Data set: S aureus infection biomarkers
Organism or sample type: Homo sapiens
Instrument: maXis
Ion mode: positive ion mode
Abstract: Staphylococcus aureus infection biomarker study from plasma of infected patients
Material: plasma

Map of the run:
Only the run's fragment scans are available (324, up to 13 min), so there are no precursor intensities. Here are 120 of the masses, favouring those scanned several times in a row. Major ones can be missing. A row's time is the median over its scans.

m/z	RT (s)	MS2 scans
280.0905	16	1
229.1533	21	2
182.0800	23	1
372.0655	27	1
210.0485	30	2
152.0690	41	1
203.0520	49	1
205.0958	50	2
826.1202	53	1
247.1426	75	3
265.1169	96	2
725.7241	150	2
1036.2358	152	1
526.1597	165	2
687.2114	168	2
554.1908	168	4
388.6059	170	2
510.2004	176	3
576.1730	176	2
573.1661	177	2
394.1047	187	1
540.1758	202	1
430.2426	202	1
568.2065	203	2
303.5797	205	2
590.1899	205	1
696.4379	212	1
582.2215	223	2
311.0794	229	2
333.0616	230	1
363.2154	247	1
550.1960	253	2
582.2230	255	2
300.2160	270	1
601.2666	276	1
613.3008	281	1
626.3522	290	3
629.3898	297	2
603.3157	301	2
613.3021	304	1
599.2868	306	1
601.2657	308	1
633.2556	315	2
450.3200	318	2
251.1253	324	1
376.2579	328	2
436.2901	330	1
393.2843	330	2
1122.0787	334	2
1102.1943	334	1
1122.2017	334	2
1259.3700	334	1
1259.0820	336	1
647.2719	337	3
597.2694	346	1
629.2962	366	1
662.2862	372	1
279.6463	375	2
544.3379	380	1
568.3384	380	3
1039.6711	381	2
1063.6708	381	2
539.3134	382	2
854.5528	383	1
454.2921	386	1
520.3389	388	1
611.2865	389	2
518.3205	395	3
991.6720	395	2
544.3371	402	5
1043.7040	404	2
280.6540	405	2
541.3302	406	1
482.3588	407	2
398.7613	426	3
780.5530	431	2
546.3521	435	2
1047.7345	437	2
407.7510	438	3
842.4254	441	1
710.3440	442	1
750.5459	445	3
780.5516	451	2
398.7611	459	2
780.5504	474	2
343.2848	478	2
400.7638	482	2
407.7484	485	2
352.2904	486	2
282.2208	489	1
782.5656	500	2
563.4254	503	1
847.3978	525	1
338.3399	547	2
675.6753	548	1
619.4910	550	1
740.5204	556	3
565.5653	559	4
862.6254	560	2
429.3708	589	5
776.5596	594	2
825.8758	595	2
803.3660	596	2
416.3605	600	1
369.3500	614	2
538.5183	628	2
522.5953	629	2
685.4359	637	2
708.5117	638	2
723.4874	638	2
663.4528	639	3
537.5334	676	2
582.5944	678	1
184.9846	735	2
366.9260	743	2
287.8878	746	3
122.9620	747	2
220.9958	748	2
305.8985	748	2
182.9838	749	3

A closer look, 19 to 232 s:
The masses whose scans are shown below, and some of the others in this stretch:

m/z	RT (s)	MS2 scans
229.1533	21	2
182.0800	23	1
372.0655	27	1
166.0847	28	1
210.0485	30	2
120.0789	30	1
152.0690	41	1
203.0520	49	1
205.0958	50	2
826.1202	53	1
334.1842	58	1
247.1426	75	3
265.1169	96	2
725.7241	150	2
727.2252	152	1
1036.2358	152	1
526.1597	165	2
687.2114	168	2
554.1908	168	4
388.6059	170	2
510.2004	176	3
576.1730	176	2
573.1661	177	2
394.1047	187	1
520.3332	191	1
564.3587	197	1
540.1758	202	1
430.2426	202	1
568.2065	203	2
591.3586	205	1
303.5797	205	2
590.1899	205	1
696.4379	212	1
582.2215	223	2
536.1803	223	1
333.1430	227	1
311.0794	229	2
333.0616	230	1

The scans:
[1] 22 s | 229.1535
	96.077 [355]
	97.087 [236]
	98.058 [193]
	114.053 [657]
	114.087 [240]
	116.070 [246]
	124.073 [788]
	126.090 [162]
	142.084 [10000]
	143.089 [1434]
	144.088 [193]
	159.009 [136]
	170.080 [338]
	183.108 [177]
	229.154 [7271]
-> Tentatively Tmap, CC(C(=O)N1CCCC1C(=O)[O-])[N+](C)(C)C (C11H21N2O3, [M]+).
Candidates, with the chance of each: Tmap, CC(C(=O)N1CCCC1C(=O)[O-])[N+](C)(C)C as [M]+ (69%); C[N+](C)(C)CCC(=O)N1CCCC1C(=O)O as [M]+ (in silico) (3%); none of these (28%)
Peak assignments: 114.053 = C5H8NO2+ (loss of C6H13NO); 142.084 = C7H12NO2+ (loss of C4H9NO); 229.154 = precursor

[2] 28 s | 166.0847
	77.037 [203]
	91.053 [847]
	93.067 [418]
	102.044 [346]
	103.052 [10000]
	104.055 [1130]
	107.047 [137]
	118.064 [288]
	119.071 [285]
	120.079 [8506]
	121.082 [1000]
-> Tentatively Phenylalanine, NC(Cc1ccccc1)C(=O)O (C9H11NO2, [M+H]+).
Candidates for C9H11NO2 [M+H]+, with the chance of each: Phenylalanine, NC(Cc1ccccc1)C(=O)O (67%); none of these (33%)
Peak assignments: 91.053 = C7H7+ (loss of C2H5NO2); 103.052 = C8H7+ (loss of CH5NO2); 120.079 = C8H10N+ (loss of CH2O2)

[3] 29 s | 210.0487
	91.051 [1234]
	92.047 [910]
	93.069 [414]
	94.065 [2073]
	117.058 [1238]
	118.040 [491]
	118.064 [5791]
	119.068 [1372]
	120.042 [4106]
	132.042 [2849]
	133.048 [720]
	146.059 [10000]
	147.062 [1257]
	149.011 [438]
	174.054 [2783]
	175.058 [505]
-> Appears at about the same time as scan 2, and the two masses fit one molecule, C9H11NO2, as [M+H]+ there and [M+2Na-H]+ here. Going by this scan only: Best ion formula, uncertain: C6H9N3NaO4+. Another ion of the same compound would help confirm this. Much of the strong signal is not assigned to this ion.

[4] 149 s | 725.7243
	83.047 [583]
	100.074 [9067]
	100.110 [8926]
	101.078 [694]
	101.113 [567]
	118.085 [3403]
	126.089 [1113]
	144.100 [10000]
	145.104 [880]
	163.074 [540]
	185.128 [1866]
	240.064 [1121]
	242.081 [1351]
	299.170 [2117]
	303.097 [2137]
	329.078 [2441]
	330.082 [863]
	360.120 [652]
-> Low-mass fragments fit 118.085 C5H12NO2+, 100.110 C6H14N+. No confident formula. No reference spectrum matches.

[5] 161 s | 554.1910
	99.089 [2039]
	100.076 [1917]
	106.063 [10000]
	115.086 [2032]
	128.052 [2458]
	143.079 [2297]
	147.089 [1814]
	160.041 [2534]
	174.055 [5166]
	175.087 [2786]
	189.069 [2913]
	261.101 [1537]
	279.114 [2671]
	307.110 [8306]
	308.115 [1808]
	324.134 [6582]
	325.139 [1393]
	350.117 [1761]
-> Low-mass fragments fit 115.086 C5H11N2O+, 100.076 C5H10NO+. No confident formula. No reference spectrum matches.

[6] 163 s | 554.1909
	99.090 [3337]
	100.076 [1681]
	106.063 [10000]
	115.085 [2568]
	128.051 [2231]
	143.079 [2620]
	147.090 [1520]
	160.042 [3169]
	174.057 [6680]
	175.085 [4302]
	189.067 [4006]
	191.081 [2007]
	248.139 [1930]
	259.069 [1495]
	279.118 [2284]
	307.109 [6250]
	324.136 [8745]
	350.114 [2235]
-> Low-mass fragments fit 115.085 C5H11N2O+, 99.090 C5H11N2+. No confident formula. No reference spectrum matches.

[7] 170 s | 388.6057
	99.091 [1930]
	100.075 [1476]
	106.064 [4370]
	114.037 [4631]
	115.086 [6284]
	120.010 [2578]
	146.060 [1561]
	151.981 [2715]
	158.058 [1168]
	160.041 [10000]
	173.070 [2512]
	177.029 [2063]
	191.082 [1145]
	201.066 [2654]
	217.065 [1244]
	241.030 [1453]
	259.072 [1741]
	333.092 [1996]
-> Low-mass fragments fit 115.086 C5H11N2O+, 106.064 C7H8N+, 99.091 C5H11N2+. No confident formula. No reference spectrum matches.

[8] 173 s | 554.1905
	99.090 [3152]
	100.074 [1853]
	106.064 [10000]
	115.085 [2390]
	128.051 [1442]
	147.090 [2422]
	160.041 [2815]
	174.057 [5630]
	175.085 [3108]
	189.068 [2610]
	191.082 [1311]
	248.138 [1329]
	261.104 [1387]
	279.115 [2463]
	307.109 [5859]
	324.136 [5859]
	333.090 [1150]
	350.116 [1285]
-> Low-mass fragments fit 147.090 C9H11N2+, 115.085 C5H11N2O+, 99.090 C5H11N2+. No confident formula. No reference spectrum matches.

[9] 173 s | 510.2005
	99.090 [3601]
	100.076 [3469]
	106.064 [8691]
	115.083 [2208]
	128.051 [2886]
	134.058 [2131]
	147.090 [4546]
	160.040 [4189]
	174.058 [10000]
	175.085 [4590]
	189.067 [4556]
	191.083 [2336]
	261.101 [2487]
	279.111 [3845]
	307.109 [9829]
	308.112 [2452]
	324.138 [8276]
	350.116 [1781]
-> Reads as calcium adduct ion (CaC18H38N4O8S+).

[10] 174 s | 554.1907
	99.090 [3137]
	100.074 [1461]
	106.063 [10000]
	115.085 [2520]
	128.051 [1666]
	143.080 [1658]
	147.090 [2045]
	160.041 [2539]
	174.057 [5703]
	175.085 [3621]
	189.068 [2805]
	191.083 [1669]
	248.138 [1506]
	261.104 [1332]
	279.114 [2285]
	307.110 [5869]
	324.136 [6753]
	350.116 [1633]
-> Low-mass fragments fit 147.090 C9H11N2+, 115.085 C5H11N2O+, 99.090 C5H11N2+. No confident formula. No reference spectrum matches.

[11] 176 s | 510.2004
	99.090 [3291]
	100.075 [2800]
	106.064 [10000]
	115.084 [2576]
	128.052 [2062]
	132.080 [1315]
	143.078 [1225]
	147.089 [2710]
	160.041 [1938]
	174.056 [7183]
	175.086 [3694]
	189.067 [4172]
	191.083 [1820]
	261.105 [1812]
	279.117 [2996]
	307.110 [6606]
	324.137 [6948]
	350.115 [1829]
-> Reads as calcium adduct ion (CaC18H38N4O8S+).

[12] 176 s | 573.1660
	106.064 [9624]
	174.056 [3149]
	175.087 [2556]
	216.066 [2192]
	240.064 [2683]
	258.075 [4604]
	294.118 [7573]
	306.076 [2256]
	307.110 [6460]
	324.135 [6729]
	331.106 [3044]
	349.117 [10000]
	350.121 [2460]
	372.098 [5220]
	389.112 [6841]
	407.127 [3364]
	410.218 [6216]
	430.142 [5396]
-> Low-mass fragments fit 106.064 C7H8N+. No confident formula. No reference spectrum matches.

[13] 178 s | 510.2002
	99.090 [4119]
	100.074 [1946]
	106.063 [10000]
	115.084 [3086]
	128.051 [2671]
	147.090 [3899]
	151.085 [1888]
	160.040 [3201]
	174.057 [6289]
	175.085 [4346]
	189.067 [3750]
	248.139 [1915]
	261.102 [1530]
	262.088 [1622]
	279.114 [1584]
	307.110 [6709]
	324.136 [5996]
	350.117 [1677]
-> Reads as calcium adduct ion (CaC18H38N4O8S+).

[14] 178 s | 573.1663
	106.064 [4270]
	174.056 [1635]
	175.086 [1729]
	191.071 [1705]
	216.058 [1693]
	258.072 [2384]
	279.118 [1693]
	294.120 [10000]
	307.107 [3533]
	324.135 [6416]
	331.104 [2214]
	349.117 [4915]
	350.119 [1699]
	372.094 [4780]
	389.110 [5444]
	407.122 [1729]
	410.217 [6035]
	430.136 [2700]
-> Low-mass fragments fit 106.064 C7H8N+. No confident formula. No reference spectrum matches.

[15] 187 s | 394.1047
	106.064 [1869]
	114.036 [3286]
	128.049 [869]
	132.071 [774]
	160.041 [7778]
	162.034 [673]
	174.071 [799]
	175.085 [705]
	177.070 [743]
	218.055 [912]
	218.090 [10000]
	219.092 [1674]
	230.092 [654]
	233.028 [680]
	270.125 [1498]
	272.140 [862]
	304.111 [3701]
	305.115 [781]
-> Ion C17H20N3O6S+, likely [M+H]+ of C17H19N3O6S; structure open.
Peak assignments: 106.064 = C7H8N+; 114.036 = C5H8NS+; 128.049 = C9H6N+; 160.041 = C6H10NO2S+; 175.085 = C10H11N2O+; 218.090 = C11H12N3O2+ (loss of C6H8O4S); 230.092 = C12H12N3O2+ (loss of C5H8O4S); 304.111 = C15H18N3O2S+ (loss of C2H2O4)

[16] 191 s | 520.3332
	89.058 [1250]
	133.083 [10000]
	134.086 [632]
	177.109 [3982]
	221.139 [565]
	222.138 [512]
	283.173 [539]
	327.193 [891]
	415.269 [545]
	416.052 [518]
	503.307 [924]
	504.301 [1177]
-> Ion formula C22H50NO12+; adduct and structure open. Another ion of the same compound would help confirm this. Much of the strong signal is not assigned to this ion.

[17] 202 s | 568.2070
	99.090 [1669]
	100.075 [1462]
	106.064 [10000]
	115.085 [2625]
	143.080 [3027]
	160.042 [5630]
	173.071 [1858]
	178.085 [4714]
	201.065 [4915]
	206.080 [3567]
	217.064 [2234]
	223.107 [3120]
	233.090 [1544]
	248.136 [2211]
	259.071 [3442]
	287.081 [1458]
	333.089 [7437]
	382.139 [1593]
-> Best ion formula, uncertain: C24H34N5O9S+.
Peak assignments: 99.090 = C5H11N2+; 100.075 = C5H10NO+; 106.064 = C7H8N+; 115.085 = C5H11N2O+; 143.080 = C6H11N2O2+; 160.042 = C6H10NO2S+; 173.071 = C10H9N2O+; 178.085 = C10H12NO2+; 206.080 = C11H12NO3+; 223.107 = C11H15N2O3+; 233.090 = C12H13N2O3+; 248.136 = C13H18N3O2+

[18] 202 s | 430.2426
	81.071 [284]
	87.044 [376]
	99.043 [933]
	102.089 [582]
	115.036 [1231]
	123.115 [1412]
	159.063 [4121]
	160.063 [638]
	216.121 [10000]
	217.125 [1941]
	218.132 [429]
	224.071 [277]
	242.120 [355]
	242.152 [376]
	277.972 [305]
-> [M+H]+ of C21H35NO8, probably COC(=O)CCC(=O)OCCN1C(C)(C)CC(OC(=O)CCC(=O)OC)CC1(C)C. Likely class: Carboxylic acids and derivatives.
Candidates for C21H35NO8 [M+H]+, with the chance of each: COC(=O)CCC(=O)OCCN1C(C)(C)CC(OC(=O)CCC(=O)OC)CC1(C)C (77%); none of these (23%)
Peak assignments: 99.043 = C5H7O2+; 123.115 = C9H15+; 159.063 = C7H11O4+ from *CCOC(=O)CCC(=O)OC; 216.121 = C10H18NO4+

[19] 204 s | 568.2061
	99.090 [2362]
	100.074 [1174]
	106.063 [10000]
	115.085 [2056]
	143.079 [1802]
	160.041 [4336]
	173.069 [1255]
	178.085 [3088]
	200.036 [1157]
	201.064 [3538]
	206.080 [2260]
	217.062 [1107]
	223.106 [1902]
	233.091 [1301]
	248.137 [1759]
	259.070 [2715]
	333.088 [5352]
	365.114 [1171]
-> Best ion formula, uncertain: C24H34N5O9S+.
Peak assignments: 99.090 = C5H11N2+; 100.074 = C5H10NO+; 106.063 = C7H8N+; 160.041 = C6H10NO2S+; 173.069 = C10H9N2O+; 178.085 = C10H12NO2+; 200.036 = C8H10NO3S+; 206.080 = C11H12NO3+; 223.106 = C11H15N2O3+; 233.091 = C12H13N2O3+; 248.137 = C13H18N3O2+; 365.114 = C17H21N2O5S+

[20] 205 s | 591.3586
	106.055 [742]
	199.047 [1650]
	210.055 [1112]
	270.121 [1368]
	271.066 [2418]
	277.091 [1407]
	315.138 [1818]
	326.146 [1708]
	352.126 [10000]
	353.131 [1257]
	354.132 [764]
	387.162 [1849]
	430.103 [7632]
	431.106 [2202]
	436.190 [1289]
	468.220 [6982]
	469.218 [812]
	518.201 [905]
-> Best ion formula, uncertain: C26H55O14+. This scan alone may not settle the call. Much of the strong signal is not assigned to this ion.

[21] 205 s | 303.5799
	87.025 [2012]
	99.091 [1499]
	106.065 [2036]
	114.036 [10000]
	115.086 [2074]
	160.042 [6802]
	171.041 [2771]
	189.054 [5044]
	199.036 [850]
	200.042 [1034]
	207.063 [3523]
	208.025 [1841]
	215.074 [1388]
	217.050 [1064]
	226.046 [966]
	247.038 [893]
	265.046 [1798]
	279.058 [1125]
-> Low-mass fragments fit 99.091 C5H11N2+. No confident formula. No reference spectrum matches.

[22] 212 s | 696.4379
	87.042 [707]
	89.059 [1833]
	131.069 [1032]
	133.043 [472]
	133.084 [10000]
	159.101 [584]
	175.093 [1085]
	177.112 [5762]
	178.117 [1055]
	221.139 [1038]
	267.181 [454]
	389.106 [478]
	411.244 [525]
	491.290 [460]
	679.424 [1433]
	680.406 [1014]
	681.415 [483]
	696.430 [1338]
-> Tentatively HO-PEG15-OH, OCCOCCOCCOCCOCCOCCOCCOCCOCCOCCOCCOCCOCCOCCOCCO (C30H62O16, [M+NH4]+). Likely class: Organooxygen compounds. This scan alone may not settle the call.
Candidates for C30H62O16 [M+NH4]+, with the chance of each: HO-PEG15-OH, OCCOCCOCCOCCOCCOCCOCCOCCOCCOCCOCCOCCOCCOCCOCCO (67%); none of these (33%)
Peak assignments: 87.042 = C4H7O2+; 89.059 = C4H9O2+; 131.069 = C6H11O3+; 133.084 = C6H13O3+; 159.101 = C8H15O3+; 177.112 = C8H17O4+; 221.139 = C13H19NO2+•; 680.406 = C29H62NO16+ (loss of CH4); 696.430 = precursor

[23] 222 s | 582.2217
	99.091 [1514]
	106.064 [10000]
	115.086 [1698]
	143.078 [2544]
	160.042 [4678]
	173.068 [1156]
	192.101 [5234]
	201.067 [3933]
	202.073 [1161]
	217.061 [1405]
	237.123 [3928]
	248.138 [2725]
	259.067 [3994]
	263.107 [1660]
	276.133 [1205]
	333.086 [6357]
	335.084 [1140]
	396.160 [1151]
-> Ion C25H36N5O9S+, likely [M+H]+ of C25H35N5O9S; structure open.
Candidates for C25H35N5O9S [M+H]+, with the chance of each: CCOC(=O)C(NC(=O)C(NC(=O)NCCN(CC)C(=O)C(=O)O)c1ccccc1)C1NC(C(=O)O)C(C)(C)S1 (in silico) (15%); none of these (85%)
Peak assignments: 99.091 = C5H11N2+; 106.064 = C7H8N+; 115.086 = C5H11N2O+; 160.042 = C6H10NO2S+; 192.101 = C11H14NO2+; 248.138 = C13H18N3O2+

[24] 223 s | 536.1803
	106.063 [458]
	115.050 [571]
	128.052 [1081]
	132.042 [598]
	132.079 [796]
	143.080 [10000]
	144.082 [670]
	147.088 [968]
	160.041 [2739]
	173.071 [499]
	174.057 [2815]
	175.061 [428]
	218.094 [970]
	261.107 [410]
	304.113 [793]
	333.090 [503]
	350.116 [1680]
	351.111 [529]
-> Tentatively CCN1CCN(C(=O)NC(C(=O)NC(C(=O)O)C2NC(C(=O)O)C(C)(C)S2)c2ccccc2)C(=O)C1=O or a related isomer (C23H29N5O8S, [M+H]+). Likely class: Carboxylic acids and derivatives.
Peak assignments: 106.063 = C7H8N+; 115.050 = C4H7N2O2+; 128.052 = C6H10NS+; 132.079 = C9H10N+; 143.080 = C6H11N2O2+; 160.041 = C6H10NO2S+; 174.057 = C7H12NO2S+; 261.107 = C10H17N2O6+

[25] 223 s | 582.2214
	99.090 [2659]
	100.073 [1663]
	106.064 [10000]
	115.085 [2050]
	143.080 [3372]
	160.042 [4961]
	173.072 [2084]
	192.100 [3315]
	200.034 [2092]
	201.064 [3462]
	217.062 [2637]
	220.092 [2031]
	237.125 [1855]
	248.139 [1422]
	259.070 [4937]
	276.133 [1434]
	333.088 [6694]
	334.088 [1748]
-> Ion C25H36N5O9S+, likely [M+H]+ of C25H35N5O9S; structure open.
Candidates for C25H35N5O9S [M+H]+, with the chance of each: CCOC(=O)C(NC(=O)C(NC(=O)NCCN(CC)C(=O)C(=O)O)c1ccccc1)C1NC(C(=O)O)C(C)(C)S1 (in silico) (15%); none of these (85%)
Peak assignments: 99.090 = C5H11N2+; 106.064 = C7H8N+; 115.085 = C5H11N2O+; 143.080 = C6H11N2O2+; 160.042 = C6H10NO2S+; 173.072 = C7H13N2OS+; 192.100 = C11H14NO2+; 200.034 = C11H6NO3+; 220.092 = C7H14N3O5+; 248.139 = C10H22N3O2S+; 276.133 = C14H18N3O3+

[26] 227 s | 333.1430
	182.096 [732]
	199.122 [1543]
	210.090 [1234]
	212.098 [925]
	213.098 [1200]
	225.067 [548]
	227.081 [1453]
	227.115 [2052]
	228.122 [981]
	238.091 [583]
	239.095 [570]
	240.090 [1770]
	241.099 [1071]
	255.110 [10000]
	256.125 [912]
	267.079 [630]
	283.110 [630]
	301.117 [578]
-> Ion C17H21N2O5+, likely [M+H]+ of C17H20N2O5; structure open.
Peak assignments: 182.096 = C13H12N+ (loss of C4H9NO5); 199.122 = C13H15N2+ (loss of C4H6O5); 210.090 = C14H12NO+ (loss of C3H9NO4); 213.098 = C10H15NO4+•; 227.081 = C13H11N2O2+ (loss of C4H10O3); 227.115 = C14H15N2O+ (loss of C3H6O4); 228.122 = C11H18NO4+ (loss of C6H3NO); 255.110 = C15H15N2O2+ (loss of C2H6O3); 301.117 = C16H17N2O4+ (loss of CH4O)

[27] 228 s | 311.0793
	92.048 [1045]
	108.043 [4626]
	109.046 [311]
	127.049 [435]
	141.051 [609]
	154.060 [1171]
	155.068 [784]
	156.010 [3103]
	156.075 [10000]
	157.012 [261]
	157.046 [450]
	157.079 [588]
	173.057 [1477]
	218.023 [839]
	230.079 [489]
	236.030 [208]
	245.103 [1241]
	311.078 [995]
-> [M+H]+ of C12H14N4O4S, probably Sulfadimethoxine, COc1cc(NS(=O)(=O)c2ccc(N)cc2)nc(OC)n1. Likely class: Benzene and substituted derivatives.
Candidates for C12H14N4O4S [M+H]+, with the chance of each: Sulfadimethoxine, COc1cc(NS(=O)(=O)c2ccc(N)cc2)nc(OC)n1 (79%); sulphamoprine, COc1cc(OC)nc(NS(=O)(=O)c2ccc(N)cc2)n1 (9%); Sulfadoxine, COc1ncnc(NS(=O)(=O)c2ccc(N)cc2)c1OC (5%); none of these (7%)
Peak assignments: 92.048 = C6H6N+ from *c1ccc(N)cc1; 108.043 = C6H6NO+; 127.049 = C5H7N2O2+ (loss of C7H8N2O2S); 154.060 = C6H8N3O2+ from *Nc1cc(OC)nc(OC)n1; 156.010 = C6H6NO2S+ from *S(=O)(=O)c1ccc(N)cc1; 156.075 = C6H10N3O2+ from *Nc1cc(OC)nc(OC)n1; 173.057 = C9H7N3O+•; 218.023 = C6H8N3O4S+ from *S(=O)(=O)Nc1cc(OC)nc(OC)n1; 245.103 = C12H13N4O2+ (loss of H2O2S); 311.078 = precursor

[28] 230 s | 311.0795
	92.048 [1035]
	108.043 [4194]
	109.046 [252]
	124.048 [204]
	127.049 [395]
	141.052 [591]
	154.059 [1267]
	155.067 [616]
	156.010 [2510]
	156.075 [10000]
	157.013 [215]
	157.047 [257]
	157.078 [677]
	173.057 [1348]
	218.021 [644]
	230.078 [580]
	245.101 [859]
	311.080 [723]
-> [M+H]+ of C12H14N4O4S, probably Sulfadimethoxine, COc1cc(NS(=O)(=O)c2ccc(N)cc2)nc(OC)n1. Likely class: Benzene and substituted derivatives.
Candidates for C12H14N4O4S [M+H]+, with the chance of each: Sulfadimethoxine, COc1cc(NS(=O)(=O)c2ccc(N)cc2)nc(OC)n1 (78%); sulphamoprine, COc1cc(OC)nc(NS(=O)(=O)c2ccc(N)cc2)n1 (9%); Sulfadoxine, COc1ncnc(NS(=O)(=O)c2ccc(N)cc2)c1OC (5%); none of these (8%)
Peak assignments: 92.048 = C6H6N+ from *c1ccc(N)cc1; 108.043 = C6H6NO+; 154.059 = C6H8N3O2+ from *Nc1cc(OC)nc(OC)n1; 156.010 = C6H6NO2S+ from *S(=O)(=O)c1ccc(N)cc1; 156.075 = C6H10N3O2+ from *Nc1cc(OC)nc(OC)n1; 173.057 = C9H7N3O+•; 218.021 = C6H8N3O4S+ from *S(=O)(=O)Nc1cc(OC)nc(OC)n1; 245.101 = C12H13N4O2+ (loss of H2O2S); 311.080 = precursor

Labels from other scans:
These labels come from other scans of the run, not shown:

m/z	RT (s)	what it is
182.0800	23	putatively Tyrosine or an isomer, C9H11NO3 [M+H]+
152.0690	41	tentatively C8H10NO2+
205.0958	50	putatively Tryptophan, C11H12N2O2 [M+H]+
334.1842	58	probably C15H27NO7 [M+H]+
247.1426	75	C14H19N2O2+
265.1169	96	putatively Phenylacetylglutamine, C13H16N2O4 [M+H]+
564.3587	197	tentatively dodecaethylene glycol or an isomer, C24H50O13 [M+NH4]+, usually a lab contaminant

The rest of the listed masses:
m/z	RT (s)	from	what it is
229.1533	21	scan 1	tentatively Tmap, C11H21N2O3 [M]+
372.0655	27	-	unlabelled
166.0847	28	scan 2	tentatively Phenylalanine, C9H11NO2 [M+H]+
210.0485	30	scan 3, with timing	tentatively C6H9N3NaO4+ (the spectrum may be mixed), though it may just be [M+2Na-H]+ of the molecule that gives 166.0847 (tentatively Phenylalanine)
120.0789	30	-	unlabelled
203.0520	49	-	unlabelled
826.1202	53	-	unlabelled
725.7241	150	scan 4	unlabelled
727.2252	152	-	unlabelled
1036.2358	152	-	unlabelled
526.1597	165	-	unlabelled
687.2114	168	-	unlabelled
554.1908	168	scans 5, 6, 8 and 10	unlabelled
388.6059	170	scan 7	unlabelled
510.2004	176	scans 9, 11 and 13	probably a calcium adduct ion
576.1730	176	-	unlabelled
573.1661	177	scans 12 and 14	unlabelled
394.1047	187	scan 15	probably C17H19N3O6S [M+H]+
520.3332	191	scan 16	probably C22H50NO12+ (the spectrum may be mixed)
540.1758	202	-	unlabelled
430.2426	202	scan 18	likely COC(=O)CCC(=O)OCCN1C(C)(C)CC(OC(=O)CCC(=O)OC)CC1(C)C, C21H35NO8 [M+H]+, usually a lab contaminant
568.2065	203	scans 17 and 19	tentatively C24H34N5O9S+
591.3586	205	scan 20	tentatively C26H55O14+ (the spectrum may be mixed)
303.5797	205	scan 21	unlabelled
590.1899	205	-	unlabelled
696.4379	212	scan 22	tentatively HO-PEG15-OH, C30H62O16 [M+NH4]+, usually a lab contaminant
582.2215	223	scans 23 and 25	probably C25H35N5O9S [M+H]+
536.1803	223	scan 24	tentatively CCN1CCN(C(=O)NC(C(=O)NC(C(=O)O)C2NC(C(=O)O)C(C)(C)S2)c2ccccc2)C(=O)C1=O or an isomer, C23H29N5O8S [M+H]+
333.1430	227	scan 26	probably C17H20N2O5 [M+H]+
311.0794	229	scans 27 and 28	likely Sulfadimethoxine, C12H14N4O4S [M+H]+, often an added standard
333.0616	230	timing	probably [M+Na]+ of the molecule that gives 311.0794 (likely Sulfadimethoxine), often an added standard

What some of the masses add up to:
- At 229 s, 2 masses probably come from one molecule, likely Sulfadimethoxine (C12H14N4O4S), often an added standard: 311.0794 [M+H]+ and 333.0616 [M+Na]+.